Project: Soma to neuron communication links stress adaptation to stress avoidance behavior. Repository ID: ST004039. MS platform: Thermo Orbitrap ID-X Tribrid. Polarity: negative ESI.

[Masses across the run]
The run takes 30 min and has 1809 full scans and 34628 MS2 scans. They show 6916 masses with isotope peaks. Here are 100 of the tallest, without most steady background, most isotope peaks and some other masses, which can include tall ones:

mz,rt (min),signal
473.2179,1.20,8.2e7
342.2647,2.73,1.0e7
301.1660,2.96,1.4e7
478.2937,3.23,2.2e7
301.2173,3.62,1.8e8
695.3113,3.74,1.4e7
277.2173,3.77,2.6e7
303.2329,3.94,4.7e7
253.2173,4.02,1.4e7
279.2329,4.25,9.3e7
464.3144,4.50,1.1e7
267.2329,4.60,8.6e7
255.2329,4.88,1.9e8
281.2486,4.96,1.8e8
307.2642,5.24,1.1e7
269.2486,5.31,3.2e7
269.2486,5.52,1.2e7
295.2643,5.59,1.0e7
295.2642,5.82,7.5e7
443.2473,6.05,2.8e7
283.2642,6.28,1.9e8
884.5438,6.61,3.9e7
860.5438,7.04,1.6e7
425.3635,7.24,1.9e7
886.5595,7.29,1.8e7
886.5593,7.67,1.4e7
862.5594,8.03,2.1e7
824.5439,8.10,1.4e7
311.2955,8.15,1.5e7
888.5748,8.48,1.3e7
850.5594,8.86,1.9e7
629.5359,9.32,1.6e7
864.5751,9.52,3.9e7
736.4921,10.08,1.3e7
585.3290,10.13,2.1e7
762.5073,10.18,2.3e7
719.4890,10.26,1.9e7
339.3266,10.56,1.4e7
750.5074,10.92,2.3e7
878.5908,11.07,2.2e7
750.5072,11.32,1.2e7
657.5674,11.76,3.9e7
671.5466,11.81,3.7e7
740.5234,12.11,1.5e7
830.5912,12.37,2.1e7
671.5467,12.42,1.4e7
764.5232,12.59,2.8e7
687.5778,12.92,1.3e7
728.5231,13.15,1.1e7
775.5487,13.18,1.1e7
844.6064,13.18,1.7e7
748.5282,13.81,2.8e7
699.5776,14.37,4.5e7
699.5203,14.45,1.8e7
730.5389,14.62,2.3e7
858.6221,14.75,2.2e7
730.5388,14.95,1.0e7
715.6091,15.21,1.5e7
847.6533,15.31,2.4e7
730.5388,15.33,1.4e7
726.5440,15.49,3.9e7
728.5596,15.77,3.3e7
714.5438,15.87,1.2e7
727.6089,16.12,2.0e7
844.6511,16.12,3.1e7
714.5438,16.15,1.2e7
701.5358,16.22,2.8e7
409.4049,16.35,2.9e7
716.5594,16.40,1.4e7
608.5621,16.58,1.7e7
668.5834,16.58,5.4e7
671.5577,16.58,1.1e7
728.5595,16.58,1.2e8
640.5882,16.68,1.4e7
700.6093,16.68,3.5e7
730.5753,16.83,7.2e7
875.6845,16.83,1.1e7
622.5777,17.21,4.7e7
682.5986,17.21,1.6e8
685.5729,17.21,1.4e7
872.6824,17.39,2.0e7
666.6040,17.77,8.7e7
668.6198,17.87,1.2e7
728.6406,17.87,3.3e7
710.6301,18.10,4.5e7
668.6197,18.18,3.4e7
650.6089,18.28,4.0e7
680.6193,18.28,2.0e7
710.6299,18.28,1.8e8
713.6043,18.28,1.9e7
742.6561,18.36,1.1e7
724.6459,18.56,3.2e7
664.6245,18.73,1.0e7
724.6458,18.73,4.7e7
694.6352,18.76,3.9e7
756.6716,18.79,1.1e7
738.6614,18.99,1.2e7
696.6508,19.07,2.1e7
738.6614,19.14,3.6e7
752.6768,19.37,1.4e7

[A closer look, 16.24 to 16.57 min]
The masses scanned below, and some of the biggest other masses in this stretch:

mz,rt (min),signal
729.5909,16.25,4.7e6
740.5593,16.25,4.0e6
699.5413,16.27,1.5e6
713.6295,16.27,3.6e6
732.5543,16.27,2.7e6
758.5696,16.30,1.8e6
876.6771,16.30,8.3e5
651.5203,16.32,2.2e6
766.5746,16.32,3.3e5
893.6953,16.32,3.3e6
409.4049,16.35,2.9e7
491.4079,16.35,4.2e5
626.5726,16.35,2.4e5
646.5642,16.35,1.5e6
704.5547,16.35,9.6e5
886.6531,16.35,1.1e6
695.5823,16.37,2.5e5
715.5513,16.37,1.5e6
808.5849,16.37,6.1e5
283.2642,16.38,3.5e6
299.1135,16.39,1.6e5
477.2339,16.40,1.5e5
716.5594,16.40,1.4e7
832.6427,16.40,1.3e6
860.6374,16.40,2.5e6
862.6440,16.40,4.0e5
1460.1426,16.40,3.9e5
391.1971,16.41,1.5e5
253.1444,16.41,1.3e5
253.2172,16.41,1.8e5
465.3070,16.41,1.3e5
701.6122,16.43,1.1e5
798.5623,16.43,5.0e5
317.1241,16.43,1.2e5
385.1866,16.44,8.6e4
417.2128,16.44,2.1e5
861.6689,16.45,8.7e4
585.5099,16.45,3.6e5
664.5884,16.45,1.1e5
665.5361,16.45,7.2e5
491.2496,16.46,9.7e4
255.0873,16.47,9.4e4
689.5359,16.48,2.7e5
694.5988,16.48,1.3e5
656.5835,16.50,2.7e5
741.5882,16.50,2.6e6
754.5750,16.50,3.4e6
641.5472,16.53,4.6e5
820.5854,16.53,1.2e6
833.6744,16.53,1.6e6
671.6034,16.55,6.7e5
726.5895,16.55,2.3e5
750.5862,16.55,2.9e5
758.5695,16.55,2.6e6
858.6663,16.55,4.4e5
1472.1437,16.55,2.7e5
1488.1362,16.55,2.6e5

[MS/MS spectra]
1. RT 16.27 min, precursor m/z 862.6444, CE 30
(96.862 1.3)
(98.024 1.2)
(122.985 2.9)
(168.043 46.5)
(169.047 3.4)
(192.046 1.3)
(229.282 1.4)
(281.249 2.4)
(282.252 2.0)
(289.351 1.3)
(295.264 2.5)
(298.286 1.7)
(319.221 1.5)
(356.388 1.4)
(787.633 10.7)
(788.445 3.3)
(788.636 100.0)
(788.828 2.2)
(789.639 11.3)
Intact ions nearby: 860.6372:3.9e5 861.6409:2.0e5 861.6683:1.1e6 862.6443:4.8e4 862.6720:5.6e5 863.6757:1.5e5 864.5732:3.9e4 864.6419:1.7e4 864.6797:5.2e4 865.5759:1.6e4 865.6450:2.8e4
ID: Tentative composition C47H91NO10P-. The selected precursor is its M+2 isotope peak. The spectrum may be mixed.

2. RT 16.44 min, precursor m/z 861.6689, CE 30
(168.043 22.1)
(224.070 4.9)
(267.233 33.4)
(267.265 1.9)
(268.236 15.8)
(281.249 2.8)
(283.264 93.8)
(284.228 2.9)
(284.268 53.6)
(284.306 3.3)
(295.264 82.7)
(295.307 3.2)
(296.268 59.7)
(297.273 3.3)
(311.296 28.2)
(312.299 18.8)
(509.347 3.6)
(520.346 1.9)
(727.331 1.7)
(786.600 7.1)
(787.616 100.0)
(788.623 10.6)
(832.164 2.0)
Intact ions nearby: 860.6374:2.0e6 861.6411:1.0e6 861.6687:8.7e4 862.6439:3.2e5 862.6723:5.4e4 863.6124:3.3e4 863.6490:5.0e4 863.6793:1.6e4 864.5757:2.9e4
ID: Tentative composition C47H94N2O9P-. A better scan would help confirm this. Confidence 0.88. The spectrum may be mixed.
Peak assignments:
  168.043: C4H11NO4P-
  224.070: C7H15NO5P-
  267.233: C17H31O2-
  283.264: C18H35O2-
  295.264: C19H35O2-
  311.296: C20H39O2-

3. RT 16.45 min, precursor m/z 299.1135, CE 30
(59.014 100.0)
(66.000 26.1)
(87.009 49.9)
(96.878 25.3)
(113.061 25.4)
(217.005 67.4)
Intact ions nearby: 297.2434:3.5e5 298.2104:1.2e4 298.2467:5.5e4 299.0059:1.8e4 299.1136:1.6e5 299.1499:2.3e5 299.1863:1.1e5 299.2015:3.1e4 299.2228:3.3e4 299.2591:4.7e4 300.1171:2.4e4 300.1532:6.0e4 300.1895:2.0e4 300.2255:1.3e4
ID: Composition C14H19O7-; not identified further. A better scan would help confirm this. Confidence 0.94. The spectrum may be mixed.
Peak assignments:
  59.014: C2H3O2-
  87.009: C3H3O3-
  113.061: C6H9O2-

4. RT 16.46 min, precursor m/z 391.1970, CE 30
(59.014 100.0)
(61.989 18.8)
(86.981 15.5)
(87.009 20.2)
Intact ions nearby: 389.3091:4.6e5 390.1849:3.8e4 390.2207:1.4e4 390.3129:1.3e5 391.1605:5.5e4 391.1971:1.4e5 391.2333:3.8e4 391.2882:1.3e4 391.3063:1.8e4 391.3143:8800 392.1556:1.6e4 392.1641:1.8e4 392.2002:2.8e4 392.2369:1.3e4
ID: Tentative composition C18H31O9-. Confidence 0.78.
Peak assignments:
  59.014: C2H3O2-
  87.009: C3H3O3-

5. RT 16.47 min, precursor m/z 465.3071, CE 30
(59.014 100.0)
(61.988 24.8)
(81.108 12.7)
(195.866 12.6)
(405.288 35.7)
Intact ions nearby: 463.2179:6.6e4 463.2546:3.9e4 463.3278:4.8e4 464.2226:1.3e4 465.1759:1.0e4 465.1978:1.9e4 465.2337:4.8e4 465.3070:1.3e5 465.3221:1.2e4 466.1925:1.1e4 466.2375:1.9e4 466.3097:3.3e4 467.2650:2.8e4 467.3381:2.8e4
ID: Ranked ion formulas (unconfirmed): C24H41N4O5-, score 0.08.

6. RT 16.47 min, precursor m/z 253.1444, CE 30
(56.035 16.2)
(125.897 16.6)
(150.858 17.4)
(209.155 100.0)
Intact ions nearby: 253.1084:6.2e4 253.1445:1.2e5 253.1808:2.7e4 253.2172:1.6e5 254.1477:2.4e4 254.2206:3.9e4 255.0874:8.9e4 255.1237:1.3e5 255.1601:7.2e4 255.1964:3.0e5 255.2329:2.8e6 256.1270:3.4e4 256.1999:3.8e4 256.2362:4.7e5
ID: Ion C14H21O4-, likely [M-H]- of C14H22O4; structure open. Confidence 0.85. The spectrum may be mixed.
Peak assignments:
  209.155: C13H21O2-
Candidates for C14H22O4 [M-H]-, with the chance of each:
  C=C1C(=O)OC(CCCCCCCC)C1C(=O)O 26%
  something else 74%

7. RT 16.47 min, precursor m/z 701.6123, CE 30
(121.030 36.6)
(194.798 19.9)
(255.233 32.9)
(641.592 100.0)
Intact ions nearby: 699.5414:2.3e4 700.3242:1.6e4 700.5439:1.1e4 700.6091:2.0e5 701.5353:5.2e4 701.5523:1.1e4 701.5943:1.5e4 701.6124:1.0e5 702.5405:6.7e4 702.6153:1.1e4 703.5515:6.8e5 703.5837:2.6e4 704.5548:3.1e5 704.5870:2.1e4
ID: Tentative composition C41H82NO7-. The selected precursor is its M+1 isotope peak.

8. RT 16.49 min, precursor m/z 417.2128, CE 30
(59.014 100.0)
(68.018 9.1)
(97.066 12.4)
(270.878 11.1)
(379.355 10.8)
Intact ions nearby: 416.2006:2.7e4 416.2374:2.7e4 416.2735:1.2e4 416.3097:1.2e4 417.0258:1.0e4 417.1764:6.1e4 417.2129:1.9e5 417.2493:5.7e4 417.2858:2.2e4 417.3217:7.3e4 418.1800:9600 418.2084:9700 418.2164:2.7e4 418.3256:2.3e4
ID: Tentative composition C20H33O9-. Confidence 0.80. The spectrum may be mixed.
Peak assignments:
  59.014: C2H3O2-
  97.066: C6H9O-

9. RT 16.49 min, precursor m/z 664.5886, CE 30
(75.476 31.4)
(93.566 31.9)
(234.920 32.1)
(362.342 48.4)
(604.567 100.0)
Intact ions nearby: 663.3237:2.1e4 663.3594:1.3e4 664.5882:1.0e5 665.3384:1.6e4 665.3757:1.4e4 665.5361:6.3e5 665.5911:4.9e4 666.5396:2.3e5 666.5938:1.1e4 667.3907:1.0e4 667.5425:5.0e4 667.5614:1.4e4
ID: Composition C41H78NO5-; not identified further. Confidence 0.94. Likely class: Sphingolipids.
Peak assignments:
  362.342: C24H44NO-
  604.567: C39H74NO3-

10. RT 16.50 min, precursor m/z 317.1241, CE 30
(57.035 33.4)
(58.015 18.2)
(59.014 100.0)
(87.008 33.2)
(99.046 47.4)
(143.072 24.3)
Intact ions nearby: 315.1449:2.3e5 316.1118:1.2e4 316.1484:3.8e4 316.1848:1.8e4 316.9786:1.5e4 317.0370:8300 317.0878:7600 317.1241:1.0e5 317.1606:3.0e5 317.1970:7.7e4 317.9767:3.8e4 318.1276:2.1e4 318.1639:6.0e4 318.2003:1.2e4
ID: Tentative composition C14H21O8-. Confidence 0.57. The spectrum may be mixed.
Peak assignments:
  57.035: C3H5O-
  59.014: C2H3O2-
  87.008: C3H3O3-
  99.046: C5H7O2-
  143.072: C7H11O3-

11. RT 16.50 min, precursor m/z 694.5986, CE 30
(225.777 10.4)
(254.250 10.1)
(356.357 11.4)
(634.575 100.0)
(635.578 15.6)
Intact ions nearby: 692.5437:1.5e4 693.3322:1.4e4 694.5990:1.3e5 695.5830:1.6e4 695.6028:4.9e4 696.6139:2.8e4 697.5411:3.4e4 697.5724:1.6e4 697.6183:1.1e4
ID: Composition C42H80NO6-; not identified further.

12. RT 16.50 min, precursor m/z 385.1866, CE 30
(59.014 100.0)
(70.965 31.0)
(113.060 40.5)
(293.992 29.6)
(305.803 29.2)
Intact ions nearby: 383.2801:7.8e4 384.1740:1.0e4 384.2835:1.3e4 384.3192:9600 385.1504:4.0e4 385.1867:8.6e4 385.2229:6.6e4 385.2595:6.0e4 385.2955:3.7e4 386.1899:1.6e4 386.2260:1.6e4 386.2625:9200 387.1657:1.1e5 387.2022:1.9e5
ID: Tentative composition C19H29O8-. Confidence 0.88. The spectrum may be mixed.
Peak assignments:
  59.014: C2H3O2-
  113.060: C6H9O2-

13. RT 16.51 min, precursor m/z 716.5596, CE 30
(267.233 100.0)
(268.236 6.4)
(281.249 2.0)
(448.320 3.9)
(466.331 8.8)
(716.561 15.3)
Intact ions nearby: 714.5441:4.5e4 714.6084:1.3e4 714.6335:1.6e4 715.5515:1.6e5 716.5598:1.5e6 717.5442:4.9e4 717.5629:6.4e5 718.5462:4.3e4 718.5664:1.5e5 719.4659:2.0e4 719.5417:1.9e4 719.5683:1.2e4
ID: Ion C40H79NO7P-, likely [M-H]- of C40H80NO7P; structure open. Confidence 0.99. Likely class: Glycerophospholipids.
Peak assignments:
  267.233: C17H31O2-
  466.331: C23H49NO6P-
  716.561: precursor

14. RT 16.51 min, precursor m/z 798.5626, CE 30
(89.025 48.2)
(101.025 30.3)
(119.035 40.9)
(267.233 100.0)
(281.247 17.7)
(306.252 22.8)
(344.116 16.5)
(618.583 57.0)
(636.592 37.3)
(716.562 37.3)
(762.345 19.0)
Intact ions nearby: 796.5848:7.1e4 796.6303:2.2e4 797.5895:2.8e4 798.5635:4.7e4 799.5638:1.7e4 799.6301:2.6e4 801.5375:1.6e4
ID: Appears at about the same time as scan 13, and together they fit one molecule, C40H80NO7P, as [M-H]- there and [M-H+CH3COONa]- here. Without that clue: Not annotated.

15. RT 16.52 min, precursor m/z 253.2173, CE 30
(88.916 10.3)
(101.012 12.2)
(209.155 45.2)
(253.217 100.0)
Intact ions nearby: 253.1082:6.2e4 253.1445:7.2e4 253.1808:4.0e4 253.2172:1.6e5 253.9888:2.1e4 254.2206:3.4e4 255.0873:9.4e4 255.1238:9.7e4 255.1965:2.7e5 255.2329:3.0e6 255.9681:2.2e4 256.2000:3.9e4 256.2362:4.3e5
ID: Ion C16H29O2-, likely [M-H]- of C16H30O2; structure open. Confidence 0.75. The spectrum may be mixed.
Peak assignments:
  209.155: C13H21O2-
  253.217: precursor

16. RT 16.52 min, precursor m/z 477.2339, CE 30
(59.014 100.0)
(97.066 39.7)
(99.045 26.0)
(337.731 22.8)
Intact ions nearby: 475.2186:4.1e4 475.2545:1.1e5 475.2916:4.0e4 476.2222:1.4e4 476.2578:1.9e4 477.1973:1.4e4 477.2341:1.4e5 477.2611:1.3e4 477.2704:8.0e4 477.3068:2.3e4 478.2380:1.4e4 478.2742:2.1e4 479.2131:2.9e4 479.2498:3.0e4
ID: Tentative composition C22H37O11-. Confidence 0.64.
Peak assignments:
  59.014: C2H3O2-
  97.066: C6H9O-
  99.045: C5H7O2-

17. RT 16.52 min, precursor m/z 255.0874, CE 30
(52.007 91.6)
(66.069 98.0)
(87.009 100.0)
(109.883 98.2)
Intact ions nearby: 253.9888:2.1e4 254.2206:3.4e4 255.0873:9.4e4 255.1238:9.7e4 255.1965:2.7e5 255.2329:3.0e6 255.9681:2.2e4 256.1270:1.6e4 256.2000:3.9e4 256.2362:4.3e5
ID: Tentative composition C12H15O6-. The spectrum may be mixed.

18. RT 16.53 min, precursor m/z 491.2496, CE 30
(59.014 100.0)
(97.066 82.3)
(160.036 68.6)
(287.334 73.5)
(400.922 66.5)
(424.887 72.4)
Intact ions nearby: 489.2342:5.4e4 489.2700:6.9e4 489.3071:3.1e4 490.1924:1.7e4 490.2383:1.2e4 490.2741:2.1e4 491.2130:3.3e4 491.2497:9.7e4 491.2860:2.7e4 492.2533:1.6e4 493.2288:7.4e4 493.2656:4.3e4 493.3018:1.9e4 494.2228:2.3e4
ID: Tentative composition C23H39O11-. Another ion of the same compound would help confirm this. Much of the strong signal is not assigned to this ion.

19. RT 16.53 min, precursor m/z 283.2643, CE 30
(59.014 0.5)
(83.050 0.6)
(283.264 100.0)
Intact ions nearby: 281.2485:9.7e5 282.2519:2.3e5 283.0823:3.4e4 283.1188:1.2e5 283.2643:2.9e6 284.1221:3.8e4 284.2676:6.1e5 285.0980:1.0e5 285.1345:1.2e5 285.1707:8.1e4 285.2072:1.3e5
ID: Composition C18H35O2-; not identified further. A better scan would help confirm this. Confidence 0.93.
Peak assignments:
  59.014: C2H3O2-
  83.050: C5H7O-
  283.264: precursor

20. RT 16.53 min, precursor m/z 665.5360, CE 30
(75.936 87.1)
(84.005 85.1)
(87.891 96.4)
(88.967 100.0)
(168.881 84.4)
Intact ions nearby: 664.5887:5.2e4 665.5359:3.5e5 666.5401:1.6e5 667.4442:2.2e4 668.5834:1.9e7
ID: Reads as inorganic or metal-containing ion. Confidence 0.65.

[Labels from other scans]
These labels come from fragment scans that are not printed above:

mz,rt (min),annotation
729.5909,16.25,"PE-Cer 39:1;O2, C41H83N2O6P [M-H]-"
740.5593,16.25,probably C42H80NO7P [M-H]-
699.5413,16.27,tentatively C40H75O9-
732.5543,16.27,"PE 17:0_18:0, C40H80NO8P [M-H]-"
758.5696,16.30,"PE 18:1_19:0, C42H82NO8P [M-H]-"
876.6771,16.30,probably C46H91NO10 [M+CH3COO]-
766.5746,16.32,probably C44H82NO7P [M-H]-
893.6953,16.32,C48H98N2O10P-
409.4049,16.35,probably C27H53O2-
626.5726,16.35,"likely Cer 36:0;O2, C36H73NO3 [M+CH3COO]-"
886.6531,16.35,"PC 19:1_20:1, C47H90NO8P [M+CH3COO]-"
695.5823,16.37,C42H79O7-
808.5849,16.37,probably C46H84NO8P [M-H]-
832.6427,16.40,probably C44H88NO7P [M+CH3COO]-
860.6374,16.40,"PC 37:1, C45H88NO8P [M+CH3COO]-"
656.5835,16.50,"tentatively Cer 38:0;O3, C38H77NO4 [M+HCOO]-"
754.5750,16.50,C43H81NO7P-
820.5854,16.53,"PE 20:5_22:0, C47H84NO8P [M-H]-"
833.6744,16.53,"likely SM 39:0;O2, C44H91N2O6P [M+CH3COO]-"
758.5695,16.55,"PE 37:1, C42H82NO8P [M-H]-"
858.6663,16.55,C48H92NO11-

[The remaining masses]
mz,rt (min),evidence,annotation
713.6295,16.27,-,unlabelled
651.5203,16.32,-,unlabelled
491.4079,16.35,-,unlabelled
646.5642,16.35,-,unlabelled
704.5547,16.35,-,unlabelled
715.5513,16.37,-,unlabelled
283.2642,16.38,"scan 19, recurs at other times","probably C18H35O2- (perhaps background, or a peak's tail)"
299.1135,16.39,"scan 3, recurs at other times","probably C14H19O7- (the spectrum may be mixed) (perhaps background, or a peak's tail)"
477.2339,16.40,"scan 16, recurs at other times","tentatively C22H37O11- (perhaps background, or a peak's tail)"
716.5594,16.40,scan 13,probably C40H80NO7P [M-H]-
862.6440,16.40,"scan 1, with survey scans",probably an isotope peak of 860.6374
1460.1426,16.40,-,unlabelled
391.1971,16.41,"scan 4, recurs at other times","tentatively C18H31O9- (perhaps background, or a peak's tail)"
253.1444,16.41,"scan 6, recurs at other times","probably C14H22O4 [M-H]- (the spectrum may be mixed) (perhaps background, or a peak's tail)"
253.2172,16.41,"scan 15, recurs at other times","probably C16H30O2 [M-H]- (the spectrum may be mixed) (perhaps background, or a peak's tail)"
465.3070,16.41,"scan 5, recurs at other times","unlabelled (perhaps background, or a peak's tail)"
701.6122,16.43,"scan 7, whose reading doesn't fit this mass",unlabelled
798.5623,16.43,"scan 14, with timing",probably [M-H+CH3COONa]- of the molecule that gives 716.5594 (C40H80NO7P)
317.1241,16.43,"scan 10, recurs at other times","tentatively C14H21O8- (the spectrum may be mixed) (perhaps background, or a peak's tail)"
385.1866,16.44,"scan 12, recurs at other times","tentatively C19H29O8- (the spectrum may be mixed) (perhaps background, or a peak's tail)"
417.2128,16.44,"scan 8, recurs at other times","tentatively C20H33O9- (the spectrum may be mixed) (perhaps background, or a peak's tail)"
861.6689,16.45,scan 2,tentatively C47H94N2O9P- (the spectrum may be mixed)
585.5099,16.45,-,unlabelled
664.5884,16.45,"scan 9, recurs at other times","C41H78NO5- (perhaps background, or a peak's tail)"
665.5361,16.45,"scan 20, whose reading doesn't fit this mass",unlabelled
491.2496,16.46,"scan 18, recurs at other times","tentatively C23H39O11- (the spectrum may be mixed) (perhaps background, or a peak's tail)"
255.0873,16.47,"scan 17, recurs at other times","tentatively C12H15O6- (the spectrum may be mixed) (perhaps background, or a peak's tail)"
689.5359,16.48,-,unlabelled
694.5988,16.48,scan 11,probably C42H80NO6-
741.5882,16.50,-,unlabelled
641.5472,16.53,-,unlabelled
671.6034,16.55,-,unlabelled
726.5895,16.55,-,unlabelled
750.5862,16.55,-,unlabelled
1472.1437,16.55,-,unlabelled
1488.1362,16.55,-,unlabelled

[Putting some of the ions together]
- At 16.40 min, 2 masses probably come from one molecule, C40H80NO7P: 716.5594 [M-H]- and 798.5623 [M-H+CH3COONa]-.